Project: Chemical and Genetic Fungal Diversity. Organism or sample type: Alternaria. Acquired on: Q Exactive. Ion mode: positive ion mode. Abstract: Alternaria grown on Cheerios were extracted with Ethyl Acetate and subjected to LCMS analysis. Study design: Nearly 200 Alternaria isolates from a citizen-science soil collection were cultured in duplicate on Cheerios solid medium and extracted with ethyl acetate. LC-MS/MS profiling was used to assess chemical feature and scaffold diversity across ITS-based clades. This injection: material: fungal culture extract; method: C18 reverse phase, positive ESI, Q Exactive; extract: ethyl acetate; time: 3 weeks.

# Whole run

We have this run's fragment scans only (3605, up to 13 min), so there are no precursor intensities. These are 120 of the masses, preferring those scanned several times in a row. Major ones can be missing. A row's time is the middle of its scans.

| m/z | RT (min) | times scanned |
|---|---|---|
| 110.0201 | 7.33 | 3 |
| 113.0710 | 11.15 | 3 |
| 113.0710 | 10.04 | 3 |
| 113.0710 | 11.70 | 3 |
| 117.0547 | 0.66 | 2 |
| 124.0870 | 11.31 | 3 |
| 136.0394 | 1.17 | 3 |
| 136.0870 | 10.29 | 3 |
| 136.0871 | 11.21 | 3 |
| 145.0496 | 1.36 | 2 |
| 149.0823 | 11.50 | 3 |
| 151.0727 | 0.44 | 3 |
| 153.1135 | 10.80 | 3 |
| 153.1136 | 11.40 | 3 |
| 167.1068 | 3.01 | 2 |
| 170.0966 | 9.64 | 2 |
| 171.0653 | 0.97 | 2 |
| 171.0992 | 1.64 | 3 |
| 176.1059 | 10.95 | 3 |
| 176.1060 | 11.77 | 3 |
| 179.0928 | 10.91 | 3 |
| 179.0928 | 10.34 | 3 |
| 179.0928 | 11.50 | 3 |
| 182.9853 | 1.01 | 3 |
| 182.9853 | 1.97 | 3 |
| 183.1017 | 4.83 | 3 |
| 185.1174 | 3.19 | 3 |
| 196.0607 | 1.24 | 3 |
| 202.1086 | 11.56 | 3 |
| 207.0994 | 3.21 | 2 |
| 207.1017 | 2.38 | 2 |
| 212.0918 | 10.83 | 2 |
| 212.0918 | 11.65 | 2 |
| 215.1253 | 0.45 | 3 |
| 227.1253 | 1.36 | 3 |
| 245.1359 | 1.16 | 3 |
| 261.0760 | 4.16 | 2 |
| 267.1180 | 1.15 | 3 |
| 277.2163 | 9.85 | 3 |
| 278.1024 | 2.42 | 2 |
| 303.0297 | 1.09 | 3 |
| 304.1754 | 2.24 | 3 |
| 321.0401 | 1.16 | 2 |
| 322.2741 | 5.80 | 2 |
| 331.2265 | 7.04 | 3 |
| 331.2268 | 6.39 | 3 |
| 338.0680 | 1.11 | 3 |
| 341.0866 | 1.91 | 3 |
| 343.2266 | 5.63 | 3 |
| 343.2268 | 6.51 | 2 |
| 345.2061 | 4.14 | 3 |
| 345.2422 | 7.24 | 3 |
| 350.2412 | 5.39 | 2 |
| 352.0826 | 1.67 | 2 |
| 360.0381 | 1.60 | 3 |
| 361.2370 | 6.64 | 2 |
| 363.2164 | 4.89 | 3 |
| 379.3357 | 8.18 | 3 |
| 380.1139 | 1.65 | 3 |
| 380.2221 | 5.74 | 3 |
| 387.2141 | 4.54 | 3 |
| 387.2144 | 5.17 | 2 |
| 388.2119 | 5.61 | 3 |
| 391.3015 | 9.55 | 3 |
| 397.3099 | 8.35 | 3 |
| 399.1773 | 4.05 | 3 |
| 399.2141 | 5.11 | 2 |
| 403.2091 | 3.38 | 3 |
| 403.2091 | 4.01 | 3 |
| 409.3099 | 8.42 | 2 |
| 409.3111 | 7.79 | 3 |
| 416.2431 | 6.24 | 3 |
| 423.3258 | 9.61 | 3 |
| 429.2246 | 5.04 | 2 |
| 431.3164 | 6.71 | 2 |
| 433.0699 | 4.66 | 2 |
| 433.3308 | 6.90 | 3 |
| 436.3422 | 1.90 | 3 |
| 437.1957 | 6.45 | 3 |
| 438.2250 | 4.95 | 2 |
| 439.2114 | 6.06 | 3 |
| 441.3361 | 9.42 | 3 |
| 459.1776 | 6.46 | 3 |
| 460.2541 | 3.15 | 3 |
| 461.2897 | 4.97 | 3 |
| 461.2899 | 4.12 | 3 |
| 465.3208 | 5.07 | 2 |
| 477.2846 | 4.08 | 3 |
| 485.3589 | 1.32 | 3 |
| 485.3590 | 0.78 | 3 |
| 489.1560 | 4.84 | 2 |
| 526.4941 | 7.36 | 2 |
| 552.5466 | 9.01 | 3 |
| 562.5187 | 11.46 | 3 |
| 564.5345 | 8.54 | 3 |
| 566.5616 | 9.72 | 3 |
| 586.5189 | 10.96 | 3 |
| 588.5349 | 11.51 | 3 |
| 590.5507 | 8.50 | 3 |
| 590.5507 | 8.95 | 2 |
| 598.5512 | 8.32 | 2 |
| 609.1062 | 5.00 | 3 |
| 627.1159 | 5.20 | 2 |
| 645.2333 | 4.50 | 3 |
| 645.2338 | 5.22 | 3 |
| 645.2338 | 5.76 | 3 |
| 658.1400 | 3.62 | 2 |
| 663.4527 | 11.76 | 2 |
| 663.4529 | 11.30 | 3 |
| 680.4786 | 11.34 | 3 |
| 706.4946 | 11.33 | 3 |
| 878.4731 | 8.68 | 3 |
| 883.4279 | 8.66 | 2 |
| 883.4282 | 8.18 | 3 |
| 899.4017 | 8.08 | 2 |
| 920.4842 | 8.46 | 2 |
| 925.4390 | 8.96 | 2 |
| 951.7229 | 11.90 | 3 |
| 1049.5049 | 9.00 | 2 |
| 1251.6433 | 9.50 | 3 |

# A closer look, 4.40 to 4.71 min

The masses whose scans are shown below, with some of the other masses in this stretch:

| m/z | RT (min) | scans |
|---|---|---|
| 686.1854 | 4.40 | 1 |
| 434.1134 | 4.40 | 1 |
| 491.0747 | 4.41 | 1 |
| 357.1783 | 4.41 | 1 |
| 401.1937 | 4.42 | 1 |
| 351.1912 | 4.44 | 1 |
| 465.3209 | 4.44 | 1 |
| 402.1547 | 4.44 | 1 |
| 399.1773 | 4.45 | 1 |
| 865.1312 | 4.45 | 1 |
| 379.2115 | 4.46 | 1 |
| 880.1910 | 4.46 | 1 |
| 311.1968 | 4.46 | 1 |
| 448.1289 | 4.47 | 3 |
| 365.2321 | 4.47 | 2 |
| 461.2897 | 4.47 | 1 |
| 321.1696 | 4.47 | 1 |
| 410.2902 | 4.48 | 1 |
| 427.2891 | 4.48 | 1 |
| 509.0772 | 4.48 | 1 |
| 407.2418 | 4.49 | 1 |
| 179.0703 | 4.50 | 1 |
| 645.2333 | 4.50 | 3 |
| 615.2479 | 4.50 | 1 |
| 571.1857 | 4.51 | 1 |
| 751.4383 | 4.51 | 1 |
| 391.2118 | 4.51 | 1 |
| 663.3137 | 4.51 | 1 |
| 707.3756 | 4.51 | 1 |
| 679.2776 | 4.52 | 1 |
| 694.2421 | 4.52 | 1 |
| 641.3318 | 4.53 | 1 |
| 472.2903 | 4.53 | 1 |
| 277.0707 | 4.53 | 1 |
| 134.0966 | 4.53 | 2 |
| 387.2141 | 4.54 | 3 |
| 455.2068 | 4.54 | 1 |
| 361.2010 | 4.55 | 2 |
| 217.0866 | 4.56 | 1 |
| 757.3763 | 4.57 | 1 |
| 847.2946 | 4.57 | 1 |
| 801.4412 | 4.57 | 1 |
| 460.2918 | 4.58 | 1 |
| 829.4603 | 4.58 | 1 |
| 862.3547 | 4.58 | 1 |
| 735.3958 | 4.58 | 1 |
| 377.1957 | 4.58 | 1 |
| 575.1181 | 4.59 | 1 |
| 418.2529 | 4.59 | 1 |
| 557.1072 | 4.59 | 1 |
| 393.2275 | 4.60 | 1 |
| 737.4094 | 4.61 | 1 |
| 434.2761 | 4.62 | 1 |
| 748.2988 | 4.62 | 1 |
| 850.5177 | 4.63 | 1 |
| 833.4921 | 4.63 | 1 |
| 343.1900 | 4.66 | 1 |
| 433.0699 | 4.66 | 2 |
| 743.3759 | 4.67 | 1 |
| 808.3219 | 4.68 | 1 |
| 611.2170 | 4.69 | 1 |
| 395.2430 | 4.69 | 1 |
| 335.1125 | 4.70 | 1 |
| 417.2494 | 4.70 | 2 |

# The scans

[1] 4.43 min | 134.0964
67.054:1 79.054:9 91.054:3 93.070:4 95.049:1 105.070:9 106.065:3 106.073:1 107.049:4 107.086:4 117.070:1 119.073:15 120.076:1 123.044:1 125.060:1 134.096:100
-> The ion is C9H12N+. Possibly formed in the source. Estimated probability 1.00.
Annotated peaks: m/z 134.096 precursor; m/z 119.073 C8H9N+•; m/z 117.070 C9H9+ loss of NH3; m/z 107.086 C8H11+ loss of HCN; m/z 106.065 C7H8N+ loss of C2H4; m/z 105.070 C8H9+ loss of CH3N; m/z 93.070 C7H9+ loss of C2H3N; m/z 91.054 C7H7+ loss of C2H5N; m/z 79.054 C6H7+ loss of C3H5N; m/z 67.054 C5H7+ loss of C4H5N

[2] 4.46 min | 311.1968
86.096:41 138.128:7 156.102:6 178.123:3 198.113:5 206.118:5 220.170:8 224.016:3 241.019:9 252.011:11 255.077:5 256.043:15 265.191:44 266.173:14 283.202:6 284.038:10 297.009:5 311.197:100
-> Likely formula C16H26N2O4 ([M+H]+, ion C16H27N2O4+). Estimated probability 0.80.
Annotated peaks: m/z 311.197 precursor; m/z 283.202 C15H27N2O3+ loss of CO; m/z 265.191 C15H25N2O2+ loss of CH2O2; m/z 220.170 C14H22NO+ loss of C2H5NO3; m/z 206.118 C12H16NO2+; m/z 198.113 C10H16NO3+; m/z 178.123 C11H16NO+; m/z 156.102 C8H14NO2+; m/z 138.128 C9H16N+; m/z 86.096 C5H12N+

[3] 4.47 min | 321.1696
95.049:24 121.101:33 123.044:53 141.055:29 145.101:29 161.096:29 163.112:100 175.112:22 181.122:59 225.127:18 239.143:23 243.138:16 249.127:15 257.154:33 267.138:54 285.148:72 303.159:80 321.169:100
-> The ion is C18H25O5+. Estimated probability 1.00.
Annotated peaks: m/z 321.169 precursor; m/z 303.159 C18H23O4+ loss of H2O; m/z 285.148 C18H21O3+ loss of 2 H2O; m/z 267.138 C18H19O2+ loss of 3 H2O; m/z 257.154 C17H21O2+ loss of CH2O2 + H2O; m/z 249.127 C18H17O+; m/z 243.138 C16H19O2+ loss of C2H6O3; m/z 239.143 C17H19O+; m/z 225.127 C16H17O+; m/z 181.122 C11H17O2+; m/z 175.112 C12H15O+; m/z 163.112 C11H15O+; m/z 161.096 C11H13O+; m/z 145.101 C11H13+; m/z 141.055 C7H9O3+; m/z 123.044 C7H7O2+; m/z 121.101 C9H13+; m/z 95.049 C6H7O+

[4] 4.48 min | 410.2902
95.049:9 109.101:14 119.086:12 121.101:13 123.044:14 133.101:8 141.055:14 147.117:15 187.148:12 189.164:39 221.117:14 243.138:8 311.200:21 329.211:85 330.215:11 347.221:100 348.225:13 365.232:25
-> Likely formula C23H36O5 ([M+NH4]+, ion C23H40NO5+). Estimated probability 0.96. Class: Prenol lipids.
Annotated peaks: m/z 365.232 C21H33O5+ loss of C2H7N; m/z 347.221 C21H31O4+; m/z 329.211 C21H29O3+; m/z 311.200 C21H27O2+; m/z 221.117 C13H17O3+; m/z 189.164 C14H21+; m/z 187.148 C14H19+; m/z 147.117 C11H15+; m/z 141.055 C7H9O3+; m/z 133.101 C10H13+; m/z 123.044 C7H7O2+; m/z 121.101 C9H13+; m/z 119.086 C9H11+; m/z 109.101 C8H13+; m/z 95.049 C6H7O+

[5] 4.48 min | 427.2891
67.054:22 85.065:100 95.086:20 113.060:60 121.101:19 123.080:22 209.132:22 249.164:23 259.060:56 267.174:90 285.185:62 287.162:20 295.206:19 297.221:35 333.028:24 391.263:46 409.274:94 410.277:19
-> Low-mass fragments fit 123.080 C8H11O+, 121.101 C9H13+, 113.060 C6H9O2+, 95.086 C7H11+, 85.065 C5H9O+, 67.054 C5H7+. No confident formula. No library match.

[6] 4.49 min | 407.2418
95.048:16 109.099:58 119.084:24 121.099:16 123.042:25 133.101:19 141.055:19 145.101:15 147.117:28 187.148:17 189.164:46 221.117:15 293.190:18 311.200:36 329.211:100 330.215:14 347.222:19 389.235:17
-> Likely formula C23H34O6 ([M+H]+, ion C23H35O6+). Estimated probability 0.94. Class: Prenol lipids.
Annotated peaks: m/z 347.222 C21H31O4+ loss of C2H4O2; m/z 329.211 C21H29O3+ loss of C2H6O3; m/z 311.200 C21H27O2+; m/z 293.190 C21H25O+; m/z 221.117 C13H17O3+; m/z 189.164 C14H21+; m/z 187.148 C14H19+; m/z 147.117 C11H15+; m/z 145.101 C11H13+; m/z 141.055 C7H9O3+; m/z 133.101 C10H13+

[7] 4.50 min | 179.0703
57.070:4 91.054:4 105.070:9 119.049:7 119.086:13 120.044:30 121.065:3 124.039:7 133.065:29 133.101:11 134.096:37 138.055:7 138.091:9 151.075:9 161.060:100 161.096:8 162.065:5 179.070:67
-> Likely formula C10H10O3 ([M+H]+, ion C10H11O3+). Estimated probability 0.83.
Annotated peaks: m/z 179.070 precursor; m/z 161.060 C10H9O2+ loss of H2O; m/z 151.075 C9H11O2+ loss of CO; m/z 133.065 C9H9O+ loss of CH2O2; m/z 119.049 C8H7O+ loss of C2H4O2; m/z 105.070 C8H9+ loss of C2H2O3

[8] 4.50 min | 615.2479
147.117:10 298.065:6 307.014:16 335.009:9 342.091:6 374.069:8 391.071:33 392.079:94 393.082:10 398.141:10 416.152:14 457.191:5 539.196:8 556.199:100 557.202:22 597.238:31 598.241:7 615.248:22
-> Neutral losses: H2O to 597.238. Low-mass fragments fit 147.117 C11H15+. Tentative formulas, best first: C30H39N4O8S+ 0.22; C38H35N2O6+ 0.13. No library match.

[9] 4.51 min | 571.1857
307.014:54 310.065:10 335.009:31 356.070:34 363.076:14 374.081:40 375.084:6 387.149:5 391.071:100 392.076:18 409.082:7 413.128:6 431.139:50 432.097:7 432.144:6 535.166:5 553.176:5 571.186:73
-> Tentative formulas, best first: C27H31N4O8S+ 0.10. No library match.

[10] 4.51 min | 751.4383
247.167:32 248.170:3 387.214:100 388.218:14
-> Tentative formulas, best first: C42H64NaO10+ 0.42. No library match.

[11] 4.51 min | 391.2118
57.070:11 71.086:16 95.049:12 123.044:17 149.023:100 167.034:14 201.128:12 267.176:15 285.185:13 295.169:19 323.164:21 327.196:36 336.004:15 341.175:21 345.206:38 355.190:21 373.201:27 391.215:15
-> The ion is C22H31O6+. Estimated probability 0.99.
Annotated peaks: m/z 391.215 precursor; m/z 373.201 C22H29O5+ loss of H2O; m/z 355.190 C22H27O4+ loss of 2 H2O; m/z 345.206 C21H29O4+ loss of CH2O2; m/z 341.175 C21H25O4+; m/z 327.196 C21H27O3+ loss of CH2O2 + H2O; m/z 323.164 C21H23O3+; m/z 295.169 C20H23O2+; m/z 285.185 C19H25O2+; m/z 201.128 C14H17O+; m/z 167.034 C8H7O4+; m/z 149.023 C8H5O3+; m/z 123.044 C7H7O2+; m/z 95.049 C6H7O+; m/z 71.086 C5H11+; m/z 57.070 C4H9+

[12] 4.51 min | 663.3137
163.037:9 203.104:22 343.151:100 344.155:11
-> The ion is C36H48NaO10+. Estimated probability 0.92.
Annotated peaks: m/z 343.151 C18H24NaO5+; m/z 203.104 C11H16NaO2+; m/z 163.037 C7H8NaO3+

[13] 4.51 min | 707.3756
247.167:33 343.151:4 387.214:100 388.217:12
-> Tentative formulas, best first: C39H56NaO10+ 0.38. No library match.

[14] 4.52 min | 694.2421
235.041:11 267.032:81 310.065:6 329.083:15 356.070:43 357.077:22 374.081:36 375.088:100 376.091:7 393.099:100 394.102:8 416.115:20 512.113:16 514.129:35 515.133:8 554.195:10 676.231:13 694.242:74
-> Neutral losses: H2O to 676.231. Tentative formulas, best first: C35H40N3O10S+ 0.26. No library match.

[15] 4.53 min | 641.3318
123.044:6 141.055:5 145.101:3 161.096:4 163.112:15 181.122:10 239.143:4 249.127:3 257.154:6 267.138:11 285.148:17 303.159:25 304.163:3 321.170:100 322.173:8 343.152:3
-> The ion is C36H49O10+. Estimated probability 0.93.
Annotated peaks: m/z 321.170 C18H25O5+; m/z 303.159 C18H23O4+; m/z 285.148 C18H21O3+; m/z 267.138 C18H19O2+; m/z 257.154 C17H21O2+; m/z 181.122 C11H17O2+; m/z 163.112 C11H15O+; m/z 141.055 C7H9O3+; m/z 123.044 C7H7O2+

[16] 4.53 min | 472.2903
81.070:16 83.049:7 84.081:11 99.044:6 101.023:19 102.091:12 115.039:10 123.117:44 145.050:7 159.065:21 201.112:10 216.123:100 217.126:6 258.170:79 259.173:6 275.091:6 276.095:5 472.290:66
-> Tentative composition C24H42NO8+. This scan alone may not settle the call. Estimated probability 0.78.
Annotated peaks: m/z 472.290 precursor; m/z 258.170 C13H24NO4+; m/z 216.123 C10H18NO4+; m/z 201.112 C10H17O4+; m/z 159.065 C7H11O4+; m/z 145.050 C6H9O4+; m/z 123.117 C9H15+; m/z 115.039 C5H7O3+; m/z 102.091 C5H12NO+; m/z 101.023 C4H5O3+; m/z 99.044 C5H7O2+; m/z 84.081 C5H10N+; m/z 83.049 C5H7O+; m/z 81.070 C6H9+

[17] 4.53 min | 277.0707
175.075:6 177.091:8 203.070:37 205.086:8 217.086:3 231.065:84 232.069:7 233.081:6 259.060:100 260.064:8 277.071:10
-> The ion is C14H13O6+. Estimated probability 1.00.
Annotated peaks: m/z 277.071 precursor; m/z 259.060 C14H11O5+ loss of H2O; m/z 233.081 C13H13O4+ loss of CO2; m/z 231.065 C13H11O4+ loss of CH2O2; m/z 205.086 C12H13O3+ loss of C2O3; m/z 203.070 C12H11O3+ loss of C2H2O3; m/z 177.091 C11H13O2+ loss of C3O4; m/z 175.075 C11H11O2+

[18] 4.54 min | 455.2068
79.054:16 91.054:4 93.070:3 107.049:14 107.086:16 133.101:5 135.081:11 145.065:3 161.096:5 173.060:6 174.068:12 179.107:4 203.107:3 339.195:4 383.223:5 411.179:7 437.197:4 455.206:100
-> Tentative composition C26H31O7+. Estimated probability 0.51.
Annotated peaks: m/z 455.206 precursor; m/z 437.197 C26H29O6+ loss of H2O; m/z 383.223 C24H31O4+ loss of C2O3; m/z 339.195 C22H27O3+; m/z 203.107 C13H15O2+; m/z 179.107 C11H15O2+; m/z 174.068 C11H10O2+•; m/z 173.060 C11H9O2+; m/z 161.096 C11H13O+; m/z 145.065 C10H9O+; m/z 135.081 C9H11O+; m/z 133.101 C10H13+; m/z 107.086 C8H11+; m/z 107.049 C7H7O+; m/z 93.070 C7H9+; m/z 91.054 C7H7+; m/z 79.054 C6H7+
Structure candidates for C26H30O7 [M+H]+, most likely first: 0.14 Bulgarialactone D, CCC(C)C=CC=CC=CC(=O)C=C(O)C1=C2CC3=C(COC(CO)C3)C(=O)C2(C)OC1=O; 0.04 CC(O)CC1=CC2=CC(=O)C3(C)OC(=O)C(C(=O)C=CC=CC=CC(C)C(C)O)C3C2=CO1 (in silico); 0.82 something else

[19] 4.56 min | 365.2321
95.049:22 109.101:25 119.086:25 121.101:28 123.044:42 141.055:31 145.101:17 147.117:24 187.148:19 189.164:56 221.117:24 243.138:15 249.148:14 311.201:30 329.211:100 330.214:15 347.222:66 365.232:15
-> The ion is C21H33O5+. Estimated probability 1.00.
Annotated peaks: m/z 365.232 precursor; m/z 347.222 C21H31O4+ loss of H2O; m/z 329.211 C21H29O3+ loss of 2 H2O; m/z 311.201 C21H27O2+ loss of 3 H2O; m/z 249.148 C15H21O3+; m/z 221.117 C13H17O3+; m/z 189.164 C14H21+; m/z 187.148 C14H19+; m/z 147.117 C11H15+; m/z 145.101 C11H13+; m/z 141.055 C7H9O3+; m/z 123.044 C7H7O2+; m/z 121.101 C9H13+; m/z 119.086 C9H11+; m/z 109.101 C8H13+; m/z 95.049 C6H7O+

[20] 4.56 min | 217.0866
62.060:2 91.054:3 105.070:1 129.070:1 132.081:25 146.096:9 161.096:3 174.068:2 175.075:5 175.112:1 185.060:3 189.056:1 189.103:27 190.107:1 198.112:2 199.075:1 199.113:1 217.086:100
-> Neutral losses: C2H2O to 175.075. Low-mass fragments fit 91.054 C7H7+, 62.060 C2H8NO+. No confident formula. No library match.

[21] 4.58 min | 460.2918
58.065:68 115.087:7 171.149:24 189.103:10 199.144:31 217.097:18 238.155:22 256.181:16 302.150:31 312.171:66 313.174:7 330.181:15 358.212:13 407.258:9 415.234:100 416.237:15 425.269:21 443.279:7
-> Neutral losses: C2H7N to 415.234. Low-mass fragments fit 171.149 C9H19N2O+, 115.087 C5H11N2O+, 58.065 C3H8N+. Tentative formulas, best first: C24H38N5O4+ 0.21. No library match.

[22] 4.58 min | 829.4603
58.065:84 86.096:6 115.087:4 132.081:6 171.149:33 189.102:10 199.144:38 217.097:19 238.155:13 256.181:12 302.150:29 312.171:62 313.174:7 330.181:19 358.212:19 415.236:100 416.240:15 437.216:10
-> Tentative composition C44H61N8O8+. Estimated probability 0.81.
Annotated peaks: m/z 437.216 C23H33O8+; m/z 415.236 C23H27N8+; m/z 358.212 C20H28N3O3+; m/z 330.181 C18H24N3O3+; m/z 312.171 C18H22N3O2+; m/z 302.150 C16H20N3O3+; m/z 256.181 C16H22N3+; m/z 238.155 C12H20N3O2+; m/z 217.097 C12H13N2O2+; m/z 199.144 C10H19N2O2+; m/z 189.102 C11H13N2O+; m/z 171.149 C9H19N2O+; m/z 132.081 C9H10N+; m/z 115.087 C5H11N2O+; m/z 86.096 C5H12N+; m/z 58.065 C3H8N+

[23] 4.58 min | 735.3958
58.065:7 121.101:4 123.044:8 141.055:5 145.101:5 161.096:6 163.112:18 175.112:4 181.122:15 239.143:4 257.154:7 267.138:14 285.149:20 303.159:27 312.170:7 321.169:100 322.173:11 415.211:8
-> Low-mass fragments fit 163.112 C11H15O+, 145.101 C11H13+, 123.044 C7H7O2+, 58.065 C3H8N+. Tentative formulas, best first: C40H55N4O9+ 0.10. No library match.

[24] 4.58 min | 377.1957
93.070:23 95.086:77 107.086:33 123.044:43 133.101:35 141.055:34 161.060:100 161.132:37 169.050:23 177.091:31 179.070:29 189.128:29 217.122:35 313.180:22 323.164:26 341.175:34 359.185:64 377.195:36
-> The ion is C21H29O6+. Estimated probability 1.00.
Annotated peaks: m/z 377.195 precursor; m/z 359.185 C21H27O5+ loss of H2O; m/z 341.175 C21H25O4+ loss of 2 H2O; m/z 323.164 C21H23O3+ loss of 3 H2O; m/z 313.180 C20H25O3+ loss of CH2O2 + H2O; m/z 217.122 C14H17O2+; m/z 189.128 C13H17O+; m/z 179.070 C10H11O3+; m/z 177.091 C11H13O2+; m/z 169.050 C8H9O4+; m/z 161.132 C12H17+; m/z 161.060 C10H9O2+; m/z 141.055 C7H9O3+; m/z 133.101 C10H13+; m/z 123.044 C7H7O2+; m/z 107.086 C8H11+; m/z 95.086 C7H11+; m/z 93.070 C7H9+

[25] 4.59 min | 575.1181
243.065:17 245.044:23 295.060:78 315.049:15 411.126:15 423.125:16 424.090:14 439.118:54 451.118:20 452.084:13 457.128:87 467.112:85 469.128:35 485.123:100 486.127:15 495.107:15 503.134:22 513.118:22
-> Likely formula C30H22O12 ([M+H]+, ion C30H23O12+). Estimated probability 0.97.
Annotated peaks: m/z 513.118 C29H21O9+ loss of CH2O3; m/z 503.134 C28H23O9+ loss of C2O3; m/z 495.107 C29H19O8+ loss of CH4O4; m/z 485.123 C28H21O8+ loss of C2H2O4; m/z 469.128 C28H21O7+; m/z 467.112 C28H19O7+; m/z 457.128 C27H21O7+; m/z 451.118 C28H19O6+; m/z 439.118 C27H19O6+; m/z 315.049 C16H11O7+; m/z 295.060 C17H11O5+; m/z 245.044 C13H9O5+; m/z 243.065 C14H11O4+

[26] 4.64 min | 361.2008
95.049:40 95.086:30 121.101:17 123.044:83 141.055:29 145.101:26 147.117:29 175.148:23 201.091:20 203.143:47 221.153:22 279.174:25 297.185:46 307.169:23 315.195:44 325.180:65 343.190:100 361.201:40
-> The ion is C21H29O5+. Estimated probability 1.00. Class: Prenol lipids.
Annotated peaks: m/z 361.201 precursor; m/z 343.190 C21H27O4+ loss of H2O; m/z 325.180 C21H25O3+ loss of 2 H2O; m/z 315.195 C20H27O3+ loss of CH2O2; m/z 307.169 C21H23O2+ loss of 3 H2O; m/z 297.185 C20H25O2+ loss of CH2O2 + H2O; m/z 279.174 C20H23O+; m/z 221.153 C14H21O2+; m/z 203.143 C14H19O+; m/z 201.091 C13H13O2+; m/z 175.148 C13H19+; m/z 147.117 C11H15+; m/z 145.101 C11H13+; m/z 141.055 C7H9O3+; m/z 123.044 C7H7O2+; m/z 121.101 C9H13+; m/z 95.086 C7H11+; m/z 95.049 C6H7O+

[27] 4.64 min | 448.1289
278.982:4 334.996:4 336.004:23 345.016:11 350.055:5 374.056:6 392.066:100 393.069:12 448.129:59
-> Reads as metal adduct ion. Estimated probability 0.50.

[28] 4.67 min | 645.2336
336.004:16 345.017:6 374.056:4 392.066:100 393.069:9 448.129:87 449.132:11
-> Tentative composition C33H39O13+. What was isolated is the M+2 isotope of that ion.

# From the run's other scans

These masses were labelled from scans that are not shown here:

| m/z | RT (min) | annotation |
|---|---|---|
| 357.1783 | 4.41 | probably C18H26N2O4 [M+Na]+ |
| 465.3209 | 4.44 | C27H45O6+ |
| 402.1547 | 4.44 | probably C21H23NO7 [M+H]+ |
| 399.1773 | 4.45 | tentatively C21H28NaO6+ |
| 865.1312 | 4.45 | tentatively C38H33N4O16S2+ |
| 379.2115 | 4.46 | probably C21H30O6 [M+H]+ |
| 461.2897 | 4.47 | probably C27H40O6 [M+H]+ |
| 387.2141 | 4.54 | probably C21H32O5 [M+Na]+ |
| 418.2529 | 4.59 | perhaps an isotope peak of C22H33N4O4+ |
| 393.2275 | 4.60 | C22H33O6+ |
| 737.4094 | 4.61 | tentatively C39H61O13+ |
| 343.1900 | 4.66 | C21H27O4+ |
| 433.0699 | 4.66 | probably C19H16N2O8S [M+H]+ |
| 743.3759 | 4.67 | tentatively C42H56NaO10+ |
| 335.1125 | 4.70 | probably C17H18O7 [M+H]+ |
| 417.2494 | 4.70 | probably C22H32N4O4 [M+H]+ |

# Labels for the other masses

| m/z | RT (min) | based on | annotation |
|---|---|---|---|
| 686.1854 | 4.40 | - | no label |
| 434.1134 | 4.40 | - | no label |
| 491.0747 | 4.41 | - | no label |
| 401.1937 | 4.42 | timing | probably [M+Na]+ of the molecule that gives 379.2115 (C21H30O6) |
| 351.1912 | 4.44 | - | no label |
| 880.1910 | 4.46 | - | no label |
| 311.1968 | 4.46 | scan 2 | probably C16H26N2O4 [M+H]+ |
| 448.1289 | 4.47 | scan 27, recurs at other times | probably a metal adduct ion (perhaps background, or a peak's tail) |
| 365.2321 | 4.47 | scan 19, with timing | probably [M+H]+ of the molecule that gives 387.2141 (C21H32O5) |
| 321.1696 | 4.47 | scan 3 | C18H25O5+ |
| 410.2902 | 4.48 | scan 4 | probably C23H36O5 [M+NH4]+ |
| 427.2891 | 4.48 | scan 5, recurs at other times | no label (perhaps background, or a peak's tail) |
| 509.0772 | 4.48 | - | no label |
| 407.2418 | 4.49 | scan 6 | probably C23H34O6 [M+H]+ |
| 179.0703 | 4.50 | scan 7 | probably C10H10O3 [M+H]+ |
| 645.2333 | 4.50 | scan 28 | perhaps an isotope peak of C33H39O13+ |
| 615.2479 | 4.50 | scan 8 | no label |
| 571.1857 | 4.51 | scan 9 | no label |
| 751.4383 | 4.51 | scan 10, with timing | probably [2M+Na]+ of the molecule that gives 387.2141 (C21H32O5) |
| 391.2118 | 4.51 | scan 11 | C22H31O6+ |
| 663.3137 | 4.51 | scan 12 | C36H48NaO10+ |
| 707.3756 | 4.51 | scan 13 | no label |
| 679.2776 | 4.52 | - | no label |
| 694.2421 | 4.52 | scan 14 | no label |
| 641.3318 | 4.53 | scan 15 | C36H49O10+ |
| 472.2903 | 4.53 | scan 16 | tentatively C24H42NO8+ |
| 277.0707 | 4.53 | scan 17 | C14H13O6+ |
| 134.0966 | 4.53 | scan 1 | C9H12N+ |
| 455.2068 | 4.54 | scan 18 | tentatively C26H31O7+ |
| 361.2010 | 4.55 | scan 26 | C21H29O5+ |
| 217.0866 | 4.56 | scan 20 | no label |
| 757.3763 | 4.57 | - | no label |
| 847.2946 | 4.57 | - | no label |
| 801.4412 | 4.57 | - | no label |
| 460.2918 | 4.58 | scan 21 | no label |
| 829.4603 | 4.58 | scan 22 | tentatively C44H61N8O8+ |
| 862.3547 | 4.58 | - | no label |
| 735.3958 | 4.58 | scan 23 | no label |
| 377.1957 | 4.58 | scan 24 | C21H29O6+ |
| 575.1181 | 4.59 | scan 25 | probably C30H22O12 [M+H]+ |
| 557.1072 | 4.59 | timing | probably [M+H-H2O]+ of the molecule that gives 575.1181 (C30H22O12) |
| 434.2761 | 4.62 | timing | probably [M+NH4]+ of the molecule that gives 417.2494 (C22H32N4O4) |
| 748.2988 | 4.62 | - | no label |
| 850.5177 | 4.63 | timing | probably [2M+NH4]+ of the molecule that gives 417.2494 (C22H32N4O4) |
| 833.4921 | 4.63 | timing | probably [2M+H]+ of the molecule that gives 417.2494 (C22H32N4O4) |
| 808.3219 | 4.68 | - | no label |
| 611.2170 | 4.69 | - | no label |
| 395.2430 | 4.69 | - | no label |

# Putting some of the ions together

- At 4.46 min, 2 masses probably come from one molecule, C21H30O6: 379.2115 [M+H]+ and 401.1937 [M+Na]+.
- At 4.54 min, 3 masses probably come from one molecule, C21H32O5: 387.2141 [M+Na]+, 365.2321 [M+H]+ and 751.4383 [2M+Na]+.
- At 4.59 min, 2 masses probably come from one molecule, C30H22O12: 575.1181 [M+H]+ and 557.1072 [M+H-H2O]+.
- At 4.70 min, 4 masses probably come from one molecule, C22H32N4O4: 417.2494 [M+H]+, 434.2761 [M+NH4]+, 833.4921 [2M+H]+ and 850.5177 [2M+NH4]+.